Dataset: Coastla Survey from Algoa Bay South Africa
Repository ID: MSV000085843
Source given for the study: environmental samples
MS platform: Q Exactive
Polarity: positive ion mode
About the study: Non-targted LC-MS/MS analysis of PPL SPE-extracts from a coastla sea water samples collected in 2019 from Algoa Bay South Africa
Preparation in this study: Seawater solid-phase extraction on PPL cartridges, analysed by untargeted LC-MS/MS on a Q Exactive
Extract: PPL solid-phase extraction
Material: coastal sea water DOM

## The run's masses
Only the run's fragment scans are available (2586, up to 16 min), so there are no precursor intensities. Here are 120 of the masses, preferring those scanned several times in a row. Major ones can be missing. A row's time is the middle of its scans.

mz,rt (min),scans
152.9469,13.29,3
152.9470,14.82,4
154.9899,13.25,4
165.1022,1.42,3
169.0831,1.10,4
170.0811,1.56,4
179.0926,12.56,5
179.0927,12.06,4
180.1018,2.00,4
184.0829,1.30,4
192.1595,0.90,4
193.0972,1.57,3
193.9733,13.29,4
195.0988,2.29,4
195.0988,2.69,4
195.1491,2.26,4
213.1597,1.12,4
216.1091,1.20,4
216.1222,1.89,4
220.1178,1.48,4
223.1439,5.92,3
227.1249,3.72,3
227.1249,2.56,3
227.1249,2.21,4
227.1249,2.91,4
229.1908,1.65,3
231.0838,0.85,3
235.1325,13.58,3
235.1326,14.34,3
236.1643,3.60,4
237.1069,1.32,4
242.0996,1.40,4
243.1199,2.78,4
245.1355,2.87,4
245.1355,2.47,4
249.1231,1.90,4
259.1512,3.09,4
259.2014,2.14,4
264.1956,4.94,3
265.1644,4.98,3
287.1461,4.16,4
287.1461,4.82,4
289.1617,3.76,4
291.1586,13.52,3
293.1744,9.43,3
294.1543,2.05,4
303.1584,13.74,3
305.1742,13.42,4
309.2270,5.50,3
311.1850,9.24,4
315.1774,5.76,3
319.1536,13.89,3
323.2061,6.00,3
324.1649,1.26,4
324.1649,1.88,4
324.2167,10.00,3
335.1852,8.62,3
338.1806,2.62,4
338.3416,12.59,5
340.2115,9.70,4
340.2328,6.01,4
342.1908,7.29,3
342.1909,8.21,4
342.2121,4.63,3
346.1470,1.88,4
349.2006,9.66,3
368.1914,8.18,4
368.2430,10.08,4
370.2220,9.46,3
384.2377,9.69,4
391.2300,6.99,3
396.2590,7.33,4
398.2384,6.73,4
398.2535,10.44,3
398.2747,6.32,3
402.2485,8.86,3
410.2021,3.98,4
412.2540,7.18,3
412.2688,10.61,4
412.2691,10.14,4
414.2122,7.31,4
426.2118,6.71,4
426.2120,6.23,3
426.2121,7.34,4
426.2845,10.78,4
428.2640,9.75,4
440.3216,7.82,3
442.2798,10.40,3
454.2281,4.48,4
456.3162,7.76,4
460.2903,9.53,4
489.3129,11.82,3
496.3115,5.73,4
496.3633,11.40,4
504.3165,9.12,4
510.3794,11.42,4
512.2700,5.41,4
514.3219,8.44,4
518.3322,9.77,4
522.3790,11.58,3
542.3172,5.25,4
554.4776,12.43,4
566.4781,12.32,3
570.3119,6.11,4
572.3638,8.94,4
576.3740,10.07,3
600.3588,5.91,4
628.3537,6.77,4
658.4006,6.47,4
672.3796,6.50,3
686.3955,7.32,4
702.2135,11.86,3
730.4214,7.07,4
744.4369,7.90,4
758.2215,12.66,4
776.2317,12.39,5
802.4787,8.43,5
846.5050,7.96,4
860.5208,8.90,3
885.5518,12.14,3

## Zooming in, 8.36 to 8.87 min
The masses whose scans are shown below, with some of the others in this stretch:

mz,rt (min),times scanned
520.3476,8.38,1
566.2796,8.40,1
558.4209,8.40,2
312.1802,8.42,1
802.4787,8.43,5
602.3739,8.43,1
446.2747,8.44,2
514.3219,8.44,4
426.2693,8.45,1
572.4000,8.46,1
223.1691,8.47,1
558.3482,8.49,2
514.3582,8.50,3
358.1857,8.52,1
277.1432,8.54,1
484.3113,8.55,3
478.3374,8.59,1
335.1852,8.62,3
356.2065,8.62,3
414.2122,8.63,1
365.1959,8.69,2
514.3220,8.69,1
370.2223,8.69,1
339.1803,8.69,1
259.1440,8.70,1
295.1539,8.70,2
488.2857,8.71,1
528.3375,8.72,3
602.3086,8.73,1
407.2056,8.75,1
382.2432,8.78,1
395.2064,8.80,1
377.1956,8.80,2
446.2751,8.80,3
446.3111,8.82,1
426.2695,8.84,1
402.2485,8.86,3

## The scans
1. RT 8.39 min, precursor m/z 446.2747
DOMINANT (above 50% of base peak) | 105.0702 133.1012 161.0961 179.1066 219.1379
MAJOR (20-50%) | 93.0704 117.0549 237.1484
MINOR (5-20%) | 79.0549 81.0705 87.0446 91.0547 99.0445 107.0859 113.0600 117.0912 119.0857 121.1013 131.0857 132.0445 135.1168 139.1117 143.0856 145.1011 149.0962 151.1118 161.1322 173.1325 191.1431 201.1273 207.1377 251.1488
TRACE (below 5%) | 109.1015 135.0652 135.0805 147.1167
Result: The ion is C22H40NO8+. (p = 0.92).
Peak formulas, by exact mass:
- 79.0549 C6H7+
- 81.0705 C6H9+
- 87.0446 C4H7O2+
- 91.0547 C7H7+
- 93.0704 C7H9+
- 99.0445 C5H7O2+
- 105.0702 C8H9+
- 107.0859 C8H11+
- 109.1015 C8H13+
- 113.0600 C6H9O2+
- 117.0549 C5H9O3+
- 117.0912 C6H13O2+
- 119.0857 C9H11+
- 121.1013 C9H13+
- 131.0857 C10H11+
- 133.1012 C10H13+
- 135.0652 C5H11O4+
- 135.0805 C9H11O+
- 135.1168 C10H15+
- 139.1117 C9H15O+
- 143.0856 C11H11+
- 145.1011 C11H13+
- 147.1167 C11H15+
- 149.0962 C10H13O+
- 151.1118 C10H15O+
- 161.0961 C11H13O+
- 161.1322 C12H17+
- 173.1325 C13H17+
- 179.1066 C11H15O2+
- 191.1431 C13H19O+
- 201.1273 C14H17O+
- 207.1377 C13H19O2+
- 219.1379 C14H19O2+
- 237.1484 C14H21O3+
- 251.1488 C11H23O6+

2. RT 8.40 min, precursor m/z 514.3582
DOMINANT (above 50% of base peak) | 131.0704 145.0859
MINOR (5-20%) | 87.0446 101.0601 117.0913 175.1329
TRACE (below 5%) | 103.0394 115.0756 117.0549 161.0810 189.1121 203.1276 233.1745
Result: C24H52NO10+; most likely C24H48O10 as [M+NH4]+. No structure assigned. (p = 0.95).
Peak formulas, by exact mass:
- 87.0446 C4H7O2+
- 101.0601 C5H9O2+
- 103.0394 C4H7O3+
- 117.0913 C6H13O2+
- 131.0704 C6H11O3+
- 145.0859 C7H13O3+
- 161.0810 C7H13O4+
- 175.1329 C9H19O3+

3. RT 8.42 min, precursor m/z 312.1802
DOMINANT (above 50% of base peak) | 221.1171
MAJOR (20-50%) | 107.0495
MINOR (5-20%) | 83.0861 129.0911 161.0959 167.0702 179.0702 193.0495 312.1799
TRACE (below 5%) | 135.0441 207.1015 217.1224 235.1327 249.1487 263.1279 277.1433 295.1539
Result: The ion is C16H26NO5+. (p = 0.99).
Peak formulas, by exact mass:
- 83.0861 C6H11+
- 107.0495 C7H7O+
- 129.0911 C7H13O2+
- 161.0959 C11H13O+
- 167.0702 C9H11O3+
- 179.0702 C10H11O3+
- 221.1171 C13H17O3+ loss of C3H9NO2
- 277.1433 C16H21O4+ loss of H2O + NH3
- 312.1799 precursor

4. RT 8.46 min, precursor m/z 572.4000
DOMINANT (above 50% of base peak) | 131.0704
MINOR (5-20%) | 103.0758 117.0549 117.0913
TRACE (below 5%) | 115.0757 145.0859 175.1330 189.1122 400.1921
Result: C27H58NO11+; most likely C27H54O11 as [M+NH4]+. No structure assigned. (p = 0.96).
Peak formulas, by exact mass:
- 103.0758 C5H11O2+
- 117.0549 C5H9O3+
- 117.0913 C6H13O2+
- 131.0704 C6H11O3+
- 175.1330 C9H19O3+
- 189.1122 C9H17O4+
Structure candidates for C27H54O11 [M+NH4]+, most likely first:
- CC(O)COC(C)COC(C)COC(C)COC(C)COC(C)COC(C)COC(C)COC(C)C(=O)O (in silico): 21%
- CC(O)COC(C)COC(C)COC(C)C(=O)OC(C)COC(C)COC(C)COC(C)COC(C)CO: 6%
- CC(O)COC(C)COC(C)COC(C)COC(C)COC(C)COC(C)COC(C)COCCC(=O)O: 4%
- other: 69%

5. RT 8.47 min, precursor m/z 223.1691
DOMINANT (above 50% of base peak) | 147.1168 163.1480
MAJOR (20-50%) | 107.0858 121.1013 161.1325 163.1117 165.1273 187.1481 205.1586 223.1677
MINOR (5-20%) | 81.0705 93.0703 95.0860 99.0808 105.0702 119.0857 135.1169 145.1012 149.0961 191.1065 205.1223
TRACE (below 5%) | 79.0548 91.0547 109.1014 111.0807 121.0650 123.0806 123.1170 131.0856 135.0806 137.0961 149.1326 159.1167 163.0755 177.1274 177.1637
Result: The ion is C14H23O2+. (p = 1.00).
Peak formulas, by exact mass:
- 81.0705 C6H9+
- 93.0703 C7H9+
- 95.0860 C7H11+
- 99.0808 C6H11O+
- 105.0702 C8H9+
- 107.0858 C8H11+
- 111.0807 C7H11O+
- 119.0857 C9H11+
- 121.1013 C9H13+
- 135.0806 C9H11O+ loss of C5H12O
- 135.1169 C10H15+ loss of C4H8O2
- 145.1012 C11H13+
- 147.1168 C11H15+ loss of C3H8O2
- 149.0961 C10H13O+ loss of C4H10O
- 161.1325 C12H17+ loss of C2H6O2
- 163.1117 C11H15O+ loss of C3H8O
- 163.1480 C12H19+ loss of C2H4O2
- 165.1273 C11H17O+ loss of C3H6O
- 177.1637 C13H21+ loss of CH2O2
- 187.1481 C14H19+ loss of 2 H2O
- 205.1586 C14H21O+ loss of H2O
- 223.1677 precursor

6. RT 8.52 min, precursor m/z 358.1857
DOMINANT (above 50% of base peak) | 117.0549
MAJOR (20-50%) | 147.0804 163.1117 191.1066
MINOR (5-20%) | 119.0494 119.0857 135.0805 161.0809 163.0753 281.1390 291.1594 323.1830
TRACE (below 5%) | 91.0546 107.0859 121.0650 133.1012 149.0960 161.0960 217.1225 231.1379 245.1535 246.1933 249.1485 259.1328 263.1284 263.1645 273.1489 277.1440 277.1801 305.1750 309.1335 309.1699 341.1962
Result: C17H28NO7+; most likely C17H24O7 as [M+NH4]+. No structure assigned. (p = 0.81).
Peak formulas, by exact mass:
- 117.0549 C5H9O3+
- 119.0494 C8H7O+
- 119.0857 C9H11+
- 135.0805 C9H11O+
- 147.0804 C10H11O+
- 161.0809 C7H13O4+
- 163.0753 C10H11O2+
- 163.1117 C11H15O+
- 191.1066 C12H15O2+
- 231.1379 C15H19O2+
- 245.1535 C16H21O2+
- 281.1390 C15H21O5+ loss of C2H7NO2

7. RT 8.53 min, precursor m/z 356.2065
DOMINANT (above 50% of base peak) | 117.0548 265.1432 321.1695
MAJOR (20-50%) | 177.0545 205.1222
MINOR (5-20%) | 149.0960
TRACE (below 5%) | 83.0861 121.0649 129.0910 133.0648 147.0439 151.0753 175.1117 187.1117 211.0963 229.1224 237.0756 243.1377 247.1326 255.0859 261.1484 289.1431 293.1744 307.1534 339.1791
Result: The ion is C18H30NO6+. (p = 1.00).
Peak formulas, by exact mass:
- 117.0548 C5H9O3+
- 149.0960 C10H13O+
- 151.0753 C9H11O2+
- 175.1117 C12H15O+
- 177.0545 C10H9O3+
- 205.1222 C13H17O2+
- 261.1484 C16H21O3+
- 265.1432 C15H21O4+ loss of C3H9NO2
- 321.1695 C18H25O5+ loss of H2O + NH3

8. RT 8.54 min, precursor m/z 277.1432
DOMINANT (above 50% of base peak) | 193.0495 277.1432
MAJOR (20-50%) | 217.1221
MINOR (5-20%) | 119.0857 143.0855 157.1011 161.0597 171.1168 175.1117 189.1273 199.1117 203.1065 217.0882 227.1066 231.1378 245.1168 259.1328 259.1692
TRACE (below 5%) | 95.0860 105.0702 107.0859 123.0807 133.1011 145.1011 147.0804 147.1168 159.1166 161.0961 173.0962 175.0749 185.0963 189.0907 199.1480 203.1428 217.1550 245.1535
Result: The ion is C16H21O4+. (p = 0.99).
Peak formulas, by exact mass:
- 105.0702 C8H9+
- 119.0857 C9H11+
- 133.1011 C10H13+
- 143.0855 C11H11+
- 145.1011 C11H13+
- 147.1168 C11H15+
- 157.1011 C12H13+
- 159.1166 C12H15+
- 161.0597 C10H9O2+
- 161.0961 C11H13O+
- 171.1168 C13H15+
- 175.1117 C12H15O+
- 185.0963 C13H13O+ loss of C3H8O3
- 189.0907 C12H13O2+ loss of C4H8O2
- 189.1273 C13H17O+ loss of C3H4O3
- 193.0495 C10H9O4+ loss of C6H12
- 199.1117 C14H15O+ loss of C2H6O3
- 203.1065 C13H15O2+ loss of C3H6O2
- 217.1221 C14H17O2+ loss of C2H4O2
- 227.1066 C15H15O2+
- 231.1378 C15H19O2+ loss of CH2O2
- 245.1168 C15H17O3+ loss of CH4O
- 259.1328 C16H19O3+ loss of H2O
- 277.1432 precursor

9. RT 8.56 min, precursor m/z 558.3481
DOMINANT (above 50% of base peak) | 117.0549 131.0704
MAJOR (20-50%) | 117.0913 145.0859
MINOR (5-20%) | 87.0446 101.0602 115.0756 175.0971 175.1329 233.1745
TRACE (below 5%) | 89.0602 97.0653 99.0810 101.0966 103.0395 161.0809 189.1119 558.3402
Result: C25H52NO12+; most likely C25H48O12 as [M+NH4]+. No structure assigned. (p = 0.93). Likely class: Carboxylic acids and derivatives.
Peak formulas, by exact mass:
- 87.0446 C4H7O2+
- 101.0602 C5H9O2+
- 115.0756 C6H11O2+
- 117.0549 C5H9O3+
- 117.0913 C6H13O2+
- 131.0704 C6H11O3+
- 145.0859 C7H13O3+
- 175.0971 C8H15O4+
- 175.1329 C9H19O3+
- 233.1745 C12H25O4+

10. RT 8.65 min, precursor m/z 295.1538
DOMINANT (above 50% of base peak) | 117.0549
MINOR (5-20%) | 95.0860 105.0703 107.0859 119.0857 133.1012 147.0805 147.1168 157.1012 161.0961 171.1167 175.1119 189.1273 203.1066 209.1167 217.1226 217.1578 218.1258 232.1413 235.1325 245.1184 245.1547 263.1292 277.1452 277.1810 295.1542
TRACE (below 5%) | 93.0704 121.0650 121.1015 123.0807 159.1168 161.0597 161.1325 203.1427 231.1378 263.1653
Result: The ion is C16H23O5+. (p = 0.98).
Peak formulas, by exact mass:
- 93.0704 C7H9+
- 95.0860 C7H11+
- 105.0703 C8H9+
- 107.0859 C8H11+
- 117.0549 C5H9O3+
- 119.0857 C9H11+
- 121.0650 C8H9O+
- 121.1015 C9H13+
- 123.0807 C8H11O+
- 133.1012 C10H13+
- 147.0805 C10H11O+
- 147.1168 C11H15+
- 157.1012 C12H13+
- 159.1168 C12H15+
- 161.0597 C10H9O2+
- 161.0961 C11H13O+
- 161.1325 C12H17+
- 171.1167 C13H15+
- 175.1119 C12H15O+
- 189.1273 C13H17O+
- 203.1066 C13H15O2+ loss of C3H8O3
- 203.1427 C14H19O+ loss of C2H4O4
- 209.1167 C12H17O3+ loss of C4H6O2
- 217.1226 C14H17O2+ loss of C2H6O3
- 231.1378 C15H19O2+ loss of CH2O2 + H2O
- 235.1325 C14H19O3+ loss of C2H4O2
- 245.1184 C15H17O3+
- 295.1542 precursor

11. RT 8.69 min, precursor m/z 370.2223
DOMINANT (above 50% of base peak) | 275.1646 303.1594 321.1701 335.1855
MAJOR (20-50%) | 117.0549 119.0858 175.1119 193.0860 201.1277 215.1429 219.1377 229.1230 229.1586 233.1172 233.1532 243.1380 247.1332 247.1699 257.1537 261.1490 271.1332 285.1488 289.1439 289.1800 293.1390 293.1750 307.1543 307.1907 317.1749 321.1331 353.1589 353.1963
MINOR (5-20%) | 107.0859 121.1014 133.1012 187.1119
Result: C19H32NO6+; most likely C19H28O6 as [M+NH4]+. No structure assigned. (p = 0.96).
Peak formulas, by exact mass:
- 107.0859 C8H11+
- 117.0549 C5H9O3+
- 119.0858 C9H11+
- 121.1014 C9H13+
- 133.1012 C10H13+
- 175.1119 C12H15O+
- 187.1119 C13H15O+
- 193.0860 C11H13O3+
- 201.1277 C14H17O+
- 219.1377 C14H19O2+
- 229.1586 C16H21O+
- 233.1532 C15H21O2+
- 243.1380 C16H19O2+
- 247.1699 C16H23O2+
- 257.1537 C17H21O2+
- 261.1490 C16H21O3+
- 271.1332 C17H19O3+
- 275.1646 C17H23O3+
- 285.1488 C18H21O3+
- 289.1439 C17H21O4+
- 289.1800 C18H25O3+
- 293.1390 C16H21O5+
- 293.1750 C17H25O4+ loss of C2H7NO2
- 303.1594 C18H23O4+
- 307.1543 C17H23O5+
- 307.1907 C18H27O4+ loss of CH5NO2
- 317.1749 C19H25O4+ loss of 2 H2O + NH3
- 321.1701 C18H25O5+
- 335.1855 C19H27O5+ loss of H2O + NH3
- 353.1963 C19H29O6+ loss of NH3

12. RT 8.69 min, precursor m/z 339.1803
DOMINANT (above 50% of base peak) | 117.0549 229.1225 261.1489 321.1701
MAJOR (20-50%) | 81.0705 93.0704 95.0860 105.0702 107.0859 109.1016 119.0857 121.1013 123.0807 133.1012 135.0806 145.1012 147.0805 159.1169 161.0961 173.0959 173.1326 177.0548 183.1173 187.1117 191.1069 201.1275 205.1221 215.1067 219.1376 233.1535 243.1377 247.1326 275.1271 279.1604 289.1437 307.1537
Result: The ion is C18H27O6+. (p = 0.96).
Peak formulas, by exact mass:
- 81.0705 C6H9+
- 93.0704 C7H9+
- 95.0860 C7H11+
- 105.0702 C8H9+
- 107.0859 C8H11+
- 109.1016 C8H13+
- 117.0549 C5H9O3+
- 119.0857 C9H11+
- 121.1013 C9H13+
- 123.0807 C8H11O+
- 133.1012 C10H13+
- 135.0806 C9H11O+
- 145.1012 C11H13+
- 147.0805 C10H11O+
- 159.1169 C12H15+
- 161.0961 C11H13O+
- 173.0959 C12H13O+
- 173.1326 C13H17+
- 177.0548 C10H9O3+
- 183.1173 C14H15+
- 187.1117 C13H15O+
- 191.1069 C12H15O2+
- 201.1275 C14H17O+
- 205.1221 C13H17O2+
- 219.1376 C14H19O2+
- 229.1225 C15H17O2+
- 233.1535 C15H21O2+
- 243.1377 C16H19O2+
- 247.1326 C15H19O3+ loss of C3H8O3
- 261.1489 C16H21O3+ loss of C2H6O3
- 279.1604 C16H23O4+ loss of C2H4O2
- 289.1437 C17H21O4+
- 307.1537 C17H23O5+ loss of CH4O
- 321.1701 C18H25O5+ loss of H2O

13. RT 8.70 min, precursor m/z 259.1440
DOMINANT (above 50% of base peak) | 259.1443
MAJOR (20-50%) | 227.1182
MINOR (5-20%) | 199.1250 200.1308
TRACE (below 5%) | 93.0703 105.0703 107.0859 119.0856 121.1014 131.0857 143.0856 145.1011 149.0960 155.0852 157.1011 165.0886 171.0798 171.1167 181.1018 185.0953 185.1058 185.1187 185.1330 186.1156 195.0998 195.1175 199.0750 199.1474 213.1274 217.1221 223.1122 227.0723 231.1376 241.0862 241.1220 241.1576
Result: Tentative composition C15H19N2O2+. (p = 0.84).
Peak formulas, by exact mass:
- 107.0859 C8H11+
- 121.1014 C9H13+
- 143.0856 C11H11+
- 157.1011 C12H13+
- 171.1167 C13H15+ loss of C2H4N2O2
- 181.1018 C14H13+ loss of CH6N2O2
- 185.1330 C14H17+ loss of CH2N2O2
- 199.0750 C13H11O2+ loss of C2H8N2
- 200.1308 C13H16N2+•
- 227.1182 C14H15N2O+ loss of CH4O
- 259.1443 precursor

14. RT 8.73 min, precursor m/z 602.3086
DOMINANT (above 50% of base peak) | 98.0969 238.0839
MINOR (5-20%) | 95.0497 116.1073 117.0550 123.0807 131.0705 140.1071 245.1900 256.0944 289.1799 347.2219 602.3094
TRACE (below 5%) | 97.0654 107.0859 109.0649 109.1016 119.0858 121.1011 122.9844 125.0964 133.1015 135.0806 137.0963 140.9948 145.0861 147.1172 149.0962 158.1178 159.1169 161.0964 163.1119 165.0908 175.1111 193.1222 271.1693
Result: By mass alone: 140.1071 C8H14NO+, 131.0705 C6H11O3+, 123.0807 C8H11O+, 117.0550 C5H9O3+, 116.1073 C6H14NO+, 98.0969 C6H12N+, 95.0497 C6H7O+. Formula: undetermined. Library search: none.

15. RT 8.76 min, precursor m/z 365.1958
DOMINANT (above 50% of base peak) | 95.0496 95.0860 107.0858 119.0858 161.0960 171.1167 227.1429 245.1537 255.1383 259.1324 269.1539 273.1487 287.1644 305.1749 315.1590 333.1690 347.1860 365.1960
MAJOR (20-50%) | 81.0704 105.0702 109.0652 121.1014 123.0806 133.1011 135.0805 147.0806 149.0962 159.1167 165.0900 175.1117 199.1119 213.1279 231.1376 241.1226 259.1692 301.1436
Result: The ion is C20H29O6+. (p = 1.00).
Peak formulas, by exact mass:
- 81.0704 C6H9+
- 95.0496 C6H7O+
- 95.0860 C7H11+
- 105.0702 C8H9+
- 107.0858 C8H11+
- 109.0652 C7H9O+
- 119.0858 C9H11+
- 121.1014 C9H13+
- 123.0806 C8H11O+
- 133.1011 C10H13+
- 135.0805 C9H11O+
- 147.0806 C10H11O+
- 149.0962 C10H13O+
- 159.1167 C12H15+
- 161.0960 C11H13O+
- 171.1167 C13H15+
- 175.1117 C12H15O+
- 199.1119 C14H15O+
- 213.1279 C15H17O+
- 227.1429 C16H19O+
- 231.1376 C15H19O2+
- 245.1537 C16H21O2+
- 255.1383 C17H19O2+
- 259.1324 C16H19O3+
- 259.1692 C17H23O2+
- 269.1539 C18H21O2+
- 273.1487 C17H21O3+ loss of C3H8O3
- 287.1644 C18H23O3+ loss of C2H6O3
- 301.1436 C18H21O4+
- 305.1749 C18H25O4+ loss of C2H4O2
- 315.1590 C19H23O4+
- 347.1860 C20H27O5+ loss of H2O
- 365.1960 precursor

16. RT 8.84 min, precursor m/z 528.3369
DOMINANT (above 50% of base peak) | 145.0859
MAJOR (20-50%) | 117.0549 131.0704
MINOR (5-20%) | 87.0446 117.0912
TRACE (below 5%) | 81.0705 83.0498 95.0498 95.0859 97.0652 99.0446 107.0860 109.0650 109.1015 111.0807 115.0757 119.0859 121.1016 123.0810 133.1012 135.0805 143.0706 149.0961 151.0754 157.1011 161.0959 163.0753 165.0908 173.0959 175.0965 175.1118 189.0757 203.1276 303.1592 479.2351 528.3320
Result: C24H50NO11+; most likely C24H46O11 as [M+NH4]+. No structure assigned. (p = 0.90).
Peak formulas, by exact mass:
- 87.0446 C4H7O2+
- 115.0757 C6H11O2+
- 117.0549 C5H9O3+
- 117.0912 C6H13O2+
- 131.0704 C6H11O3+
- 145.0859 C7H13O3+
Structure candidates for C24H46O11 [M+NH4]+, most likely first:
- C=CCOCCOCCOCCOCCOCCOCCOCCOCCOCCC(=O)OCC: 12%
- CCOC(=O)CCOCCOCCOCCOCCOCCOCCOCCOC1CCCCO1: 12%
- other: 76%

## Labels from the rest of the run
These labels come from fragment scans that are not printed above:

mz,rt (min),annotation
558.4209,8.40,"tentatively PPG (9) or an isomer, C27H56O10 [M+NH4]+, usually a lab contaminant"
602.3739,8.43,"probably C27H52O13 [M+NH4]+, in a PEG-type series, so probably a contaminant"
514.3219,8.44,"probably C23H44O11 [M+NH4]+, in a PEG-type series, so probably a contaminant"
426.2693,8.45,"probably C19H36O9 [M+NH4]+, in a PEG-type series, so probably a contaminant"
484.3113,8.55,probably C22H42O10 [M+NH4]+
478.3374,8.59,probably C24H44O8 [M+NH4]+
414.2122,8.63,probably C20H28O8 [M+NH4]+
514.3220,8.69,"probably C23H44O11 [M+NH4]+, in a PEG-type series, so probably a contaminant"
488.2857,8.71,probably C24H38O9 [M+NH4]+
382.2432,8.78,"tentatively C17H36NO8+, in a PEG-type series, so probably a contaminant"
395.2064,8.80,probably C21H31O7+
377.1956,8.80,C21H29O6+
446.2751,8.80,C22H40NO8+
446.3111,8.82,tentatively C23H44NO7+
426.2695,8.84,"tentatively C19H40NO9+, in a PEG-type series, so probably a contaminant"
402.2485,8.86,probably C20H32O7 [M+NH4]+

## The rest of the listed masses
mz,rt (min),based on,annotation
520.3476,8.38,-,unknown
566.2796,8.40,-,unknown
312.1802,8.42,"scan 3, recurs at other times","C16H26NO5+ (perhaps background, or a peak's tail)"
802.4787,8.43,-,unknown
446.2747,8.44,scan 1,C22H40NO8+
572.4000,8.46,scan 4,probably C27H54O11 [M+NH4]+
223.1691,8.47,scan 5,C14H23O2+
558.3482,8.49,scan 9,"probably C25H48O12 [M+NH4]+, in a PEG-type series, so probably a contaminant"
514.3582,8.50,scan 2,probably C24H48O10 [M+NH4]+
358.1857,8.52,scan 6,probably C17H24O7 [M+NH4]+
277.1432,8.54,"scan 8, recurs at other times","C16H21O4+ (perhaps background, or a peak's tail)"
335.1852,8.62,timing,probably [M+H-H2O]+ of the molecule that gives 370.2223 (C19H28O6)
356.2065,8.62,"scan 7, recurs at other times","C18H30NO6+ (perhaps background, or a peak's tail)"
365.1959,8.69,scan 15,C20H29O6+
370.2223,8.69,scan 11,probably C19H28O6 [M+NH4]+
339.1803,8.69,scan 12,C18H27O6+
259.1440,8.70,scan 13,tentatively C15H19N2O2+
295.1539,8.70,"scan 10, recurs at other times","C16H23O5+ (perhaps background, or a peak's tail)"
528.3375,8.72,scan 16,probably C24H46O11 [M+NH4]+
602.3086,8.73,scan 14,unknown
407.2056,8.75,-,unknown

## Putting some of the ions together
- At 8.69 min, 2 masses probably come from one molecule, C19H28O6: 370.2223 [M+NH4]+ and 335.1852 [M+H-H2O]+.